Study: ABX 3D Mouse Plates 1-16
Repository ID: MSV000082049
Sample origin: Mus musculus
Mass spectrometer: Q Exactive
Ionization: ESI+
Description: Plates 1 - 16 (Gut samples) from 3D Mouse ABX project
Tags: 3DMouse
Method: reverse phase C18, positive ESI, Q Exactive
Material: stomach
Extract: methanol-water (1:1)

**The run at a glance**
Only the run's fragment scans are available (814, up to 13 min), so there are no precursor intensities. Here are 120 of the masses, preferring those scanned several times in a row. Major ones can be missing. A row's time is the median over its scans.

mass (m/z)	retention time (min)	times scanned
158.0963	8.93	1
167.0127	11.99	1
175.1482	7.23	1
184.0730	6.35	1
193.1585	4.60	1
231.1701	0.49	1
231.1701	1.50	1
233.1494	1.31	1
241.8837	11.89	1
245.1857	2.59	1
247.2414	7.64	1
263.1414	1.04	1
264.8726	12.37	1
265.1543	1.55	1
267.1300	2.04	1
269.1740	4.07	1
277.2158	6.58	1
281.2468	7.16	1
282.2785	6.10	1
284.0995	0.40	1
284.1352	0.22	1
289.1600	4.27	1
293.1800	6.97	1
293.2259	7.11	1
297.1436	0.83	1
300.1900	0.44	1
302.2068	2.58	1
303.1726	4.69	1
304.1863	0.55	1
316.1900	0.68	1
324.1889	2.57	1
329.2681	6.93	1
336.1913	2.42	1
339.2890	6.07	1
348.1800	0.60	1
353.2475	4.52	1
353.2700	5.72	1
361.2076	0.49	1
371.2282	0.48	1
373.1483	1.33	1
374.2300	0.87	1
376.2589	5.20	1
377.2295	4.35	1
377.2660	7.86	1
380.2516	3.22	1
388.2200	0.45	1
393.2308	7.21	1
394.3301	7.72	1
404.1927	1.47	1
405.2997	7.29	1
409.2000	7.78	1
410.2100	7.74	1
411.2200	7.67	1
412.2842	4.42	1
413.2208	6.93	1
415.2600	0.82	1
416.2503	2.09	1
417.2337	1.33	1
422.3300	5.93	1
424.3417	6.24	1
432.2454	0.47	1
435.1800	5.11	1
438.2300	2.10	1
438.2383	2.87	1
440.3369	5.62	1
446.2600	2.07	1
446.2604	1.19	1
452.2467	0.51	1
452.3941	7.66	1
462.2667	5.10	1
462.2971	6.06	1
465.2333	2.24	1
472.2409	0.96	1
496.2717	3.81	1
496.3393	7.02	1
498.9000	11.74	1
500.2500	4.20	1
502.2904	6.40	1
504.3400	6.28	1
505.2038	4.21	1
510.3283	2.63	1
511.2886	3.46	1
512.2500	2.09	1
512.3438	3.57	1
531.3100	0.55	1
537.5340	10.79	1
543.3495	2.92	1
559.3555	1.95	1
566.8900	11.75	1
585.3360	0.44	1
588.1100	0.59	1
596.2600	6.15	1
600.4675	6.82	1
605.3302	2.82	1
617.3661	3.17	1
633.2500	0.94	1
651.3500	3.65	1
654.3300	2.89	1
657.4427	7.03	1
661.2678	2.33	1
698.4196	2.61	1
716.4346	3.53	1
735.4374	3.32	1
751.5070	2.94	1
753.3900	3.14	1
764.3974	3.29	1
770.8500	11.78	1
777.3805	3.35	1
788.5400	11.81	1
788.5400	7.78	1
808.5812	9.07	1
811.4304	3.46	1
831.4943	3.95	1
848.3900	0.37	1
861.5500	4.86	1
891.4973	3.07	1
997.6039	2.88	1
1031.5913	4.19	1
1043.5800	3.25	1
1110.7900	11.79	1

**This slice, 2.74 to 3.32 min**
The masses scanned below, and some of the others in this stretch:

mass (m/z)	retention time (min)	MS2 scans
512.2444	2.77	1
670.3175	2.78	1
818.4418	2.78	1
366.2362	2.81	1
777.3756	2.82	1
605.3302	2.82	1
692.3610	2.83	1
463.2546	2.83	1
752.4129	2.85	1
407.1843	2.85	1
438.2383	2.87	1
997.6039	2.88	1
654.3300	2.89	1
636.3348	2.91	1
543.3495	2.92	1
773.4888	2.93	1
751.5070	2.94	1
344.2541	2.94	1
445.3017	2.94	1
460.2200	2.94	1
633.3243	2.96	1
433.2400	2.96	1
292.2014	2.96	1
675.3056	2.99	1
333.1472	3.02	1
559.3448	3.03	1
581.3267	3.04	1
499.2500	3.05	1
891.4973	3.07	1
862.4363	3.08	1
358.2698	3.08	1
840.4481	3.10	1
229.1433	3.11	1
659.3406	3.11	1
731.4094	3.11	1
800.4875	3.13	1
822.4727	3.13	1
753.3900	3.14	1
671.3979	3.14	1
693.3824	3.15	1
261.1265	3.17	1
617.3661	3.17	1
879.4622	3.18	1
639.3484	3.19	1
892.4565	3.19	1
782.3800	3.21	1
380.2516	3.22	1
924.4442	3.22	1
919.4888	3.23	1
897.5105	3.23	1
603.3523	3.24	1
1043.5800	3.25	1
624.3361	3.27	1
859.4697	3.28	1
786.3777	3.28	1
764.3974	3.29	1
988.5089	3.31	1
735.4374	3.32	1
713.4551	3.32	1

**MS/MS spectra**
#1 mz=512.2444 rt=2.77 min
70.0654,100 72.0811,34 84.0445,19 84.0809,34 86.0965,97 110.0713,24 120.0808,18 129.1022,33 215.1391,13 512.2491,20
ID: Formula candidates: C20H38N3O12+, score 0.77. Assuming C20H38N3O12+: assigned product ions: 86.0965 C5H12N+, 84.0809 C5H10N+, 72.0811 C4H10N+, 70.0654 C4H8N+. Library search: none.

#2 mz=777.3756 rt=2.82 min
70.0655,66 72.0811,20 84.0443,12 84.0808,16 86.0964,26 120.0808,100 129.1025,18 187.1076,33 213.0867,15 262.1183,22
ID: Fragments with one fitting formula: 120.0808 C8H10N+, 86.0964 C5H12N+, 84.0808 C5H10N+, 72.0811 C4H10N+, 70.0655 C4H8N+. No confident formula. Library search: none.

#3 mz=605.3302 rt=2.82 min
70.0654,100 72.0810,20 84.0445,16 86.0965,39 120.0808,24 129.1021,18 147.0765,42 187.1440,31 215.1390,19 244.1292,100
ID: Fragment formulas: 244.1292 C10H18N3O4+, 70.0654 C4H8N+. Ion C29H45N6O8+, likely [M+H]+ of C29H44N6O8; structure open. (p = 0.95)

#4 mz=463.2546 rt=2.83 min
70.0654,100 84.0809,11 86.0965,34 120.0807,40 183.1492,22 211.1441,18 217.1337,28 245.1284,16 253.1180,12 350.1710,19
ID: Fragment formulas: 217.1337 C13H17N2O+, 120.0807 C8H10N+, 86.0965 C5H12N+, 70.0654 C4H8N+. Ion C23H35N4O6+, likely [M+H]+ of C23H34N4O6; structure open. (p = 1.00).
Candidates for C23H34N4O6 [M+H]+, with the chance of each:
  CCC(C)C(N)C(=O)N1CCCC1C(=O)NC(Cc1ccccc1)C(=O)NC(CO)C(=O)O (in silico): 0.17
  CC(C)CC(N)C(=O)N1CCCC1C(=O)NC(Cc1ccccc1)C(=O)NC(CO)C(=O)O (in silico): 0.04
  CCC(C)C(NC(=O)C1CCCN1C(=O)C(N)Cc1ccccc1)C(=O)NC(CO)C(=O)O: 0.03
  not listed: 0.76

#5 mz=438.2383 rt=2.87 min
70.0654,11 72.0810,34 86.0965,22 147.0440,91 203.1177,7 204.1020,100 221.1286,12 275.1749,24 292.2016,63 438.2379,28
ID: Level 3: C25H31N3O4 | [M+H]+ | Dicoumaroyl Spermidine or isomer | O=C(C=Cc1ccc(O)cc1)NCCCCNCCCNC(=O)C=Cc1ccc(O)cc1

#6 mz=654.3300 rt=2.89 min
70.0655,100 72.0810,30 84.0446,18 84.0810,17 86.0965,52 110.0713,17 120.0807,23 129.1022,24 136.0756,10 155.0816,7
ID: Fragments with one fitting formula: 120.0807 C8H10N+, 86.0965 C5H12N+, 84.0446 C4H6NO+, 72.0810 C4H10N+, 70.0655 C4H8N+. No confident formula. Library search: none.

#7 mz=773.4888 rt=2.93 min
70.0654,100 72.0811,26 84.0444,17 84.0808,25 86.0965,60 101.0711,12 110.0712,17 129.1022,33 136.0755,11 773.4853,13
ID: Fragments with one fitting formula: 86.0965 C5H12N+, 84.0808 C5H10N+, 84.0444 C4H6NO+, 72.0811 C4H10N+, 70.0654 C4H8N+. No confident formula. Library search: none.

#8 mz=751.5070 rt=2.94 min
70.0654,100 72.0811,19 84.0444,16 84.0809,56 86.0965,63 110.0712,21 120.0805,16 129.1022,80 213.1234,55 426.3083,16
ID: Fragments with one fitting formula: 110.0712 C5H8N3+, 86.0965 C5H12N+, 84.0809 C5H10N+, 72.0811 C4H10N+, 70.0654 C4H8N+. No confident formula. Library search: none.

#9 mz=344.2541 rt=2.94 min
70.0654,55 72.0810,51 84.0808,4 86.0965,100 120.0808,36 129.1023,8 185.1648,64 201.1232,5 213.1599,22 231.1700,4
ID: Assigned product ions: 185.1648 C10H21N2O+, 86.0965 C5H12N+, 72.0810 C4H10N+, 70.0654 C4H8N+. Ion C17H34N3O4+, likely [M+H]+ of C17H33N3O4; structure open. (p = 0.95).
Candidates for C17H33N3O4 [M+H]+, with the chance of each:
  Val-Ile-Ile, CCC(C)C(NC(=O)C(NC(=O)C(N)C(C)C)C(C)CC)C(=O)O: 0.06
  Val-Ile-Leu, CCC(C)C(NC(=O)C(N)C(C)C)C(=O)NC(CC(C)C)C(=O)O: 0.04
  Val-Leu-Ile, CCC(C)C(NC(=O)C(CC(C)C)NC(=O)C(N)C(C)C)C(=O)O: 0.03
  not listed: 0.87

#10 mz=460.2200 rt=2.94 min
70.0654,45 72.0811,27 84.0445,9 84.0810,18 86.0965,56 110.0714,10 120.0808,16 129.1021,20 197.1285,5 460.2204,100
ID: Appears at about the same time as scan 5, and the two masses fit one molecule, C25H31N3O4, as [M+H]+ there and [M+Na]+ here. That would make the ion C25H31N3NaO4+.
Candidates for C25H31N3O4 [M+Na]+, with the chance of each:
  Dicoumaroyl Spermidine, O=C(C=Cc1ccc(O)cc1)NCCCCNCCCNC(=O)C=Cc1ccc(O)cc1: 0.14
  O=C1CC(c2ccc(O)cc2)NCCCN(C(=O)C=Cc2ccc(O)cc2)CCCCN1: 0.13
  Lunarine, O=C1CCC23C=CC(=O)NCCCCNCCCNC(=O)C=Cc4ccc(c2c4)OC3C1: 0.08
  not listed: 0.65

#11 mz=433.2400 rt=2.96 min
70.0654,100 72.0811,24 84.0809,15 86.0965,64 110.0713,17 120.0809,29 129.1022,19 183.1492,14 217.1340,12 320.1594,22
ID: Fragments with one fitting formula: 120.0809 C8H10N+, 110.0713 C5H8N3+, 86.0965 C5H12N+, 72.0811 C4H10N+, 70.0654 C4H8N+. Formula candidates: C17H33N6O7+, score 0.25. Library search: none.

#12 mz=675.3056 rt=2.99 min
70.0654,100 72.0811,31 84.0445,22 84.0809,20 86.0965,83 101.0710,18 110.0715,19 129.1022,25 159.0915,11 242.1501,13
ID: Fragments with one fitting formula: 86.0965 C5H12N+, 84.0809 C5H10N+, 84.0445 C4H6NO+, 72.0811 C4H10N+, 70.0654 C4H8N+. Formula candidates: C29H47N4O14+, score 0.08. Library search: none.

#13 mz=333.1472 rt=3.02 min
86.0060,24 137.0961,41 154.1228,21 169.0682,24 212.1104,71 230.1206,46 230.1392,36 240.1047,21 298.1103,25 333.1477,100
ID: Fragment formulas: 298.1103 C14H20NO4S+, 230.1392 C11H20NO4+, 230.1206 C11H20NO2S+, 212.1104 C11H18NOS+, 169.0682 C9H13OS+, 137.0961 C9H13O+. Ion C14H25N2O5S+, likely [M+H]+ of C14H24N2O5S; structure open. (p = 0.90).
Candidates for C14H24N2O5S [M+H]+, with the chance of each:
  O=C(O)CCCCCCCC1NC(C(=O)NCC(=O)O)CS1 (in silico): 0.17
  not listed: 0.83

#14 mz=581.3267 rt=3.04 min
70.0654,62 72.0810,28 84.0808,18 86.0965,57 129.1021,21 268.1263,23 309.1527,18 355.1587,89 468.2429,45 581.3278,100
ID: Ion C25H46N6NaO8+, likely [M+Na]+ of C25H46N6O8; structure open. Another ion of the same compound would help confirm this. (p = 0.79)

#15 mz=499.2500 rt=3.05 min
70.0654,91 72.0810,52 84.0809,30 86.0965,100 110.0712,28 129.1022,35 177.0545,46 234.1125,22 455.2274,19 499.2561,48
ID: Ion C24H36N4NaO6+, likely [M+Na]+ of C24H36N4O6; structure open. A better scan would help confirm this. (p = 0.73).
Candidates for C24H36N4O6 [M+Na]+, with the chance of each:
  CCC(C)C(N)C(=O)NC(C(=O)NC(Cc1ccccc1)C(=O)N1CCCC1C(=O)O)C(C)O (in silico): 0.07
  CCC(C)C(NC(=O)C(N)C(C)O)C(=O)NC(Cc1ccccc1)C(=O)N1CCCC1C(=O)O (in silico): 0.03
  not listed: 0.90

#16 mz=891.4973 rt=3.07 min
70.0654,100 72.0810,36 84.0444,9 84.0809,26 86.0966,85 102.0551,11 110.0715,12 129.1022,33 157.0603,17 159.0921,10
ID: Fragments with one fitting formula: 157.0603 C6H9N2O3+, 86.0966 C5H12N+, 84.0809 C5H10N+, 72.0810 C4H10N+, 70.0654 C4H8N+. No confident formula. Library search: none.

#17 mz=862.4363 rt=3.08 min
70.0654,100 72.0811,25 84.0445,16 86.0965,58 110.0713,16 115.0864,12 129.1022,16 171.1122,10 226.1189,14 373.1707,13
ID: Fragments with one fitting formula: 110.0713 C5H8N3+, 86.0965 C5H12N+, 84.0445 C4H6NO+, 72.0811 C4H10N+, 70.0654 C4H8N+. No confident formula. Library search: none.

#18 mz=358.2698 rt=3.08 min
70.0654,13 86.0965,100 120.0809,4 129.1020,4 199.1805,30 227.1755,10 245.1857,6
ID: Ion C18H36N3O4+, likely [M+H]+ of C18H35N3O4; structure open. (p = 0.98).
Candidates for C18H35N3O4 [M+H]+, with the chance of each:
  Leu-leu-leu, CC(C)CC(N)C(=O)NC(CC(C)C)C(=O)NC(CC(C)C)C(=O)O: 0.15
  Ile-Ile-Ile, CCC(C)C(N)C(=O)NC(C(=O)NC(C(=O)O)C(C)CC)C(C)CC: 0.04
  not listed: 0.81

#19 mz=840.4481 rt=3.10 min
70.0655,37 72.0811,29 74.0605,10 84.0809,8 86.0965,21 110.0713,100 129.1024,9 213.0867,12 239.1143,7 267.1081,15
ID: Ion formula probably C42H62N7O11+. Another ion of the same compound would help confirm this. (p = 0.65)

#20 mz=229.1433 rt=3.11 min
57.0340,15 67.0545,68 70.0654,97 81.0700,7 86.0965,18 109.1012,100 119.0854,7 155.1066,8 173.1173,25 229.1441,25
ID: Fragments with one fitting formula: 173.1173 C9H17O3+, 109.1012 C8H13+, 86.0965 C5H12N+, 70.0654 C4H8N+, 67.0545 C5H7+. No confident formula. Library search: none.

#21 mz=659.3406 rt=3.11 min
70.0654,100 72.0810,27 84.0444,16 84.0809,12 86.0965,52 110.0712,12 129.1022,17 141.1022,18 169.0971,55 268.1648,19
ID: Peaks explained: 169.0971 C8H13N2O2+, 86.0965 C5H12N+, 70.0654 C4H8N+. Ion C32H47N6O9+, likely [M+H]+ of C32H46N6O9; structure open. (p = 0.94)

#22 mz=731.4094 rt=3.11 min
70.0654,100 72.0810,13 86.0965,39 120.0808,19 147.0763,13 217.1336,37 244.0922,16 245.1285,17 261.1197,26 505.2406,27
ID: Ion formula probably C35H55N8O9+. (p = 0.65)

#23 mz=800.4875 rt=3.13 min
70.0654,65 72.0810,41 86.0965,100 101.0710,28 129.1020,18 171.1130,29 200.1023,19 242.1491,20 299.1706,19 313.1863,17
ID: Fragments with one fitting formula: 171.1130 C8H15N2O2+, 101.0710 C4H9N2O+, 86.0965 C5H12N+, 72.0810 C4H10N+, 70.0654 C4H8N+. No confident formula. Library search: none.

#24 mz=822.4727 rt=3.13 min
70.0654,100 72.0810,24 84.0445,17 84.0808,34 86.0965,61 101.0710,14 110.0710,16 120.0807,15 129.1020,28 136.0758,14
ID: Fragments with one fitting formula: 86.0965 C5H12N+, 84.0808 C5H10N+, 84.0445 C4H6NO+, 72.0810 C4H10N+, 70.0654 C4H8N+. No confident formula. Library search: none.

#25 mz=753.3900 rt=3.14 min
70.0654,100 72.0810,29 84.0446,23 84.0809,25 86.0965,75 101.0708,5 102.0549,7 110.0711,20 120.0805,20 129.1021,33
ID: Ion formula probably C35H54N8NaO9+. Another ion of the same compound would help confirm this. (p = 0.62)

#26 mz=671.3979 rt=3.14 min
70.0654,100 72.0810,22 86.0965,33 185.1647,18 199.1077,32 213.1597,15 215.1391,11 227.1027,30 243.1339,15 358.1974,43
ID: Ion C31H55N6O10+, likely [M+H]+ of C31H54N6O10; structure open. (p = 0.82)

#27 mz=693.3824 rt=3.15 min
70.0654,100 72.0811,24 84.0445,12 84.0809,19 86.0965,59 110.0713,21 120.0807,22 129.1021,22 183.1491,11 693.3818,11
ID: Appears at about the same time as scan 26, and together they fit one molecule, C31H54N6O10, as [M+H]+ there and [M+Na]+ here. From this scan alone: Fragments with one fitting formula: 120.0807 C8H10N+, 110.0713 C5H8N3+, 86.0965 C5H12N+, 72.0811 C4H10N+, 70.0654 C4H8N+. No confident formula. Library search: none.

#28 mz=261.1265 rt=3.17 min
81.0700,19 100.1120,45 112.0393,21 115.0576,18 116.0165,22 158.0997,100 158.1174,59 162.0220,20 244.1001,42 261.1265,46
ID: Mass differences fit NH3 to 244.1001. Peaks explained: 158.1174 C8H16NO2+, 158.0997 C8H16NS+, 100.1120 C6H14N+. [M+H]+ of C11H20N2O3S; a weak lead is 2-[(2-pentyl-1,3-thiazolidine-4-carbonyl)amino]acetic acid, CCCCCC1NC(C(=O)NCC(=O)O)CS1 or something close to it. (p = 0.66)

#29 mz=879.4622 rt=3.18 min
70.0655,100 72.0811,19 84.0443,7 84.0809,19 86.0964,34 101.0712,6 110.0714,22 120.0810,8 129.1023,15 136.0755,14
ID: Fragments with one fitting formula: 110.0714 C5H8N3+, 86.0964 C5H12N+, 84.0809 C5H10N+, 72.0811 C4H10N+, 70.0655 C4H8N+. No confident formula. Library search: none.

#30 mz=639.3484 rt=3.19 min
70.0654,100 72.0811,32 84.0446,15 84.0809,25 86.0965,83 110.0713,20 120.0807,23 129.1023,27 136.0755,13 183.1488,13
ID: Ion C31H48N6NaO7+, likely [M+Na]+ of C31H48N6O7; structure open. Another ion of the same compound would help confirm this. (p = 0.87)

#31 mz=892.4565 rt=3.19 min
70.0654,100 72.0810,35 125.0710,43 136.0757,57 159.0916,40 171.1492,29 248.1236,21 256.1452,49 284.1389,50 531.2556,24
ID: Assigned ions: 284.1389 C16H18N3O2+, 256.1452 C15H18N3O+, 159.0916 C10H11N2+, 136.0757 C8H10NO+, 125.0710 C6H9N2O+, 70.0654 C4H8N+. [M+H]+ of C44H61N9O11; probably CC(C)C(N)C(=O)NC(C(=O)NC(Cc1ccc(O)cc1)C(=O)N1CCCC1C(=O)NC(Cc1c[nH]c2ccccc12)C(=O)NC(C(=O)NC(CCC(N)=O)C(=O)O)C(C)O)C(C)C or a near isomer. (p = 0.77)

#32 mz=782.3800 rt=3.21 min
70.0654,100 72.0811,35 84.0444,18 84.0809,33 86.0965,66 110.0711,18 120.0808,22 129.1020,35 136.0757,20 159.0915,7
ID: Ion C35H53N9NaO10+, likely [M+Na]+ of C35H53N9O10; structure open. Another ion of the same compound would help confirm this. (p = 0.71)

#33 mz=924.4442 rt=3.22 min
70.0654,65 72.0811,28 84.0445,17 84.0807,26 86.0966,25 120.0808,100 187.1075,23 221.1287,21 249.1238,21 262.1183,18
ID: Ion formula probably C44H62N9O13+. (p = 0.65)

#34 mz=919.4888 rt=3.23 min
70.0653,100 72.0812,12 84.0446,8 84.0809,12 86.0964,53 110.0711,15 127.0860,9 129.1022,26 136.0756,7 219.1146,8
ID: Fragments with one fitting formula: 110.0711 C5H8N3+, 86.0964 C5H12N+, 84.0809 C5H10N+, 72.0812 C4H10N+, 70.0653 C4H8N+. No confident formula. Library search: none.

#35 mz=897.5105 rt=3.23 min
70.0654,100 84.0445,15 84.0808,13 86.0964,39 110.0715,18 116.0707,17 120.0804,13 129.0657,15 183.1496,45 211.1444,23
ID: Fragments with one fitting formula: 116.0707 C5H10NO2+, 110.0715 C5H8N3+, 86.0964 C5H12N+, 84.0445 C4H6NO+, 70.0654 C4H8N+. No confident formula. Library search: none.

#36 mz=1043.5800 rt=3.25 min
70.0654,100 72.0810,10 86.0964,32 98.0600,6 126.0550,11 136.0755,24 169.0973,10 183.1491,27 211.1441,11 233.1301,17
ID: Ion formula probably C50H79N10O14+. Another ion of the same compound would help confirm this. (p = 0.68)

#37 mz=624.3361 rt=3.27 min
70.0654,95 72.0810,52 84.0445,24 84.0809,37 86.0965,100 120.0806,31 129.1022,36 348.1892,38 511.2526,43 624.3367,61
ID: Ion formula probably C31H47N5NaO7+. (p = 0.58)

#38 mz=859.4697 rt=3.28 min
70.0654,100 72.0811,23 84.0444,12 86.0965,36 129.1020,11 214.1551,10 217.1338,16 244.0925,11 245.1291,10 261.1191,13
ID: Ion C40H63N10O11+, likely [M+H]+ of C40H62N10O11; structure open. (p = 0.73)

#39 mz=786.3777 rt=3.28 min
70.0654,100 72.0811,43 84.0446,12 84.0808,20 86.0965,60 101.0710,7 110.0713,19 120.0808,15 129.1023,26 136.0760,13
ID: [M+Na]+ of C39H53N7O9; probably CC(C)C(N)C(=O)NC(C(=O)NC(Cc1ccc(O)cc1)C(=O)N1CCCC1C(=O)NC(Cc1c[nH]c2ccccc12)C(=O)NC(C(=O)O)C(C)O)C(C)C or a near isomer. Another ion of the same compound would help confirm this. (p = 0.73)

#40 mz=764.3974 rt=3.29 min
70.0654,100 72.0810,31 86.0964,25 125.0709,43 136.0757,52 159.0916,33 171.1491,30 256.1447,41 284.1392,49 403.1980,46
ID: Appears at about the same time as scan 39, and together they fit one molecule, C39H53N7O9, as [M+Na]+ there and [M+H]+ here. Peaks explained: 403.1980 C20H27N4O5+, 284.1392 C16H18N3O2+, 136.0757 C8H10NO+, 70.0654 C4H8N+. [M+H]+ of C39H53N7O9; probably CC(C)C(N)C(=O)NC(C(=O)NC(Cc1ccc(O)cc1)C(=O)N1CCCC1C(=O)NC(Cc1c[nH]c2ccccc12)C(=O)NC(C(=O)O)C(C)O)C(C)C or a near isomer. (p = 0.77)

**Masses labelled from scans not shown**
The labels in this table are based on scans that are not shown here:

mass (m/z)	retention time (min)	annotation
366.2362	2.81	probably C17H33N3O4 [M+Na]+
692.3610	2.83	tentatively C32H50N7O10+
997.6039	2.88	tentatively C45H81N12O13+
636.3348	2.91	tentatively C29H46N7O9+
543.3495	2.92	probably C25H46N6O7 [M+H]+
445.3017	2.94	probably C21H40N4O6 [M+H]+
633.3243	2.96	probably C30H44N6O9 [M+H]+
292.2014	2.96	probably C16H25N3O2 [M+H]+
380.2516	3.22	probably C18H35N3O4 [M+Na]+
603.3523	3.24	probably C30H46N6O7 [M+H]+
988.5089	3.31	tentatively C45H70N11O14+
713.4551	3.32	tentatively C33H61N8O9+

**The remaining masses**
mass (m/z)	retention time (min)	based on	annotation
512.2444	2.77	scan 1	no label
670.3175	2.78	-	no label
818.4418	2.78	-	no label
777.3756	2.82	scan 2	no label
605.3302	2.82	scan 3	probably C29H44N6O8 [M+H]+
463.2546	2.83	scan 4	probably C23H34N4O6 [M+H]+
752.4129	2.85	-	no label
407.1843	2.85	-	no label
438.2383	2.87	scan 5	tentatively Dicoumaroyl Spermidine or an isomer, C25H31N3O4 [M+H]+
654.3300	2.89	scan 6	no label
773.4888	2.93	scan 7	no label
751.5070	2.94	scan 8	no label
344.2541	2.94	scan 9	probably C17H33N3O4 [M+H]+
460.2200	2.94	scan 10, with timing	probably [M+Na]+ of the molecule that gives 438.2383 (tentatively Dicoumaroyl Spermidine or an isomer)
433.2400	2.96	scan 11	no label
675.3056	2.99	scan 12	no label
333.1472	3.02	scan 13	probably C14H24N2O5S [M+H]+
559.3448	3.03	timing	probably [M+H]+ of the molecule that gives 581.3267 (C25H46N6O8)
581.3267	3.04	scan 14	probably C25H46N6O8 [M+Na]+
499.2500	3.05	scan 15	probably C24H36N4O6 [M+Na]+
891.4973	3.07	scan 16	no label
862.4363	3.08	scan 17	no label
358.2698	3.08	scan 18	probably C18H35N3O4 [M+H]+
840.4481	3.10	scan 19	tentatively C42H62N7O11+
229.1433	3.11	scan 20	no label
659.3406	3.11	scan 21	probably C32H46N6O9 [M+H]+
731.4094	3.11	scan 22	tentatively C35H55N8O9+
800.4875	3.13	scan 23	no label
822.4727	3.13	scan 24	no label
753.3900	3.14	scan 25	tentatively C35H54N8NaO9+
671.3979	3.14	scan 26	probably C31H54N6O10 [M+H]+
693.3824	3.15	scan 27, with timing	probably [M+Na]+ of the molecule that gives 671.3979 (C31H54N6O10)
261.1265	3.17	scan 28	tentatively 2-[(2-pentyl-1,3-thiazolidine-4-carbonyl)amino]acetic acid or an isomer, C11H20N2O3S [M+H]+
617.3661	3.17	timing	probably [M+H]+ of the molecule that gives 639.3484 (C31H48N6O7)
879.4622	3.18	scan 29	no label
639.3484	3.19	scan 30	probably C31H48N6O7 [M+Na]+
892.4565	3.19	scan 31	likely CC(C)C(N)C(=O)NC(C(=O)NC(Cc1ccc(O)cc1)C(=O)N1CCCC1C(=O)NC(Cc1c[nH]c2ccccc12)C(=O)NC(C(=O)NC(CCC(N)=O)C(=O)O)C(C)O)C(C)C or an isomer, C44H61N9O11 [M+H]+
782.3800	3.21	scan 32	probably C35H53N9O10 [M+Na]+
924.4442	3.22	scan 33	tentatively C44H62N9O13+
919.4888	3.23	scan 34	no label
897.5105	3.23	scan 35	no label
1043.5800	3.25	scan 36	tentatively C50H79N10O14+
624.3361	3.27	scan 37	tentatively C31H47N5NaO7+
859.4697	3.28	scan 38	probably C40H62N10O11 [M+H]+
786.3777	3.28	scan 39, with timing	probably [M+Na]+ of the molecule that gives 764.3974 (C39H53N7O9)
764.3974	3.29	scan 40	likely CC(C)C(N)C(=O)NC(C(=O)NC(Cc1ccc(O)cc1)C(=O)N1CCCC1C(=O)NC(Cc1c[nH]c2ccccc12)C(=O)NC(C(=O)O)C(C)O)C(C)C or an isomer, C39H53N7O9 [M+H]+
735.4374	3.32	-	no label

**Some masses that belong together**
- At 2.87 min, 2 masses probably come from one molecule, tentatively Dicoumaroyl Spermidine or an isomer (C25H31N3O4): 438.2383 [M+H]+ and 460.2200 [M+Na]+.
- At 3.04 min, 2 masses probably come from one molecule, C25H46N6O8: 581.3267 [M+Na]+ and 559.3448 [M+H]+.
- At 3.14 min, 2 masses probably come from one molecule, C31H54N6O10: 671.3979 [M+H]+ and 693.3824 [M+Na]+.
- At 3.19 min, 2 masses probably come from one molecule, C31H48N6O7: 639.3484 [M+Na]+ and 617.3661 [M+H]+.
- At 3.29 min, 2 masses probably come from one molecule, likely CC(C)C(N)C(=O)NC(C(=O)NC(Cc1ccc(O)cc1)C(=O)N1CCCC1C(=O)NC(Cc1c[nH]c2ccccc12)C(=O)NC(C(=O)O)C(C)O)C(C)C or an isomer (C39H53N7O9): 764.3974 [M+H]+ and 786.3777 [M+Na]+.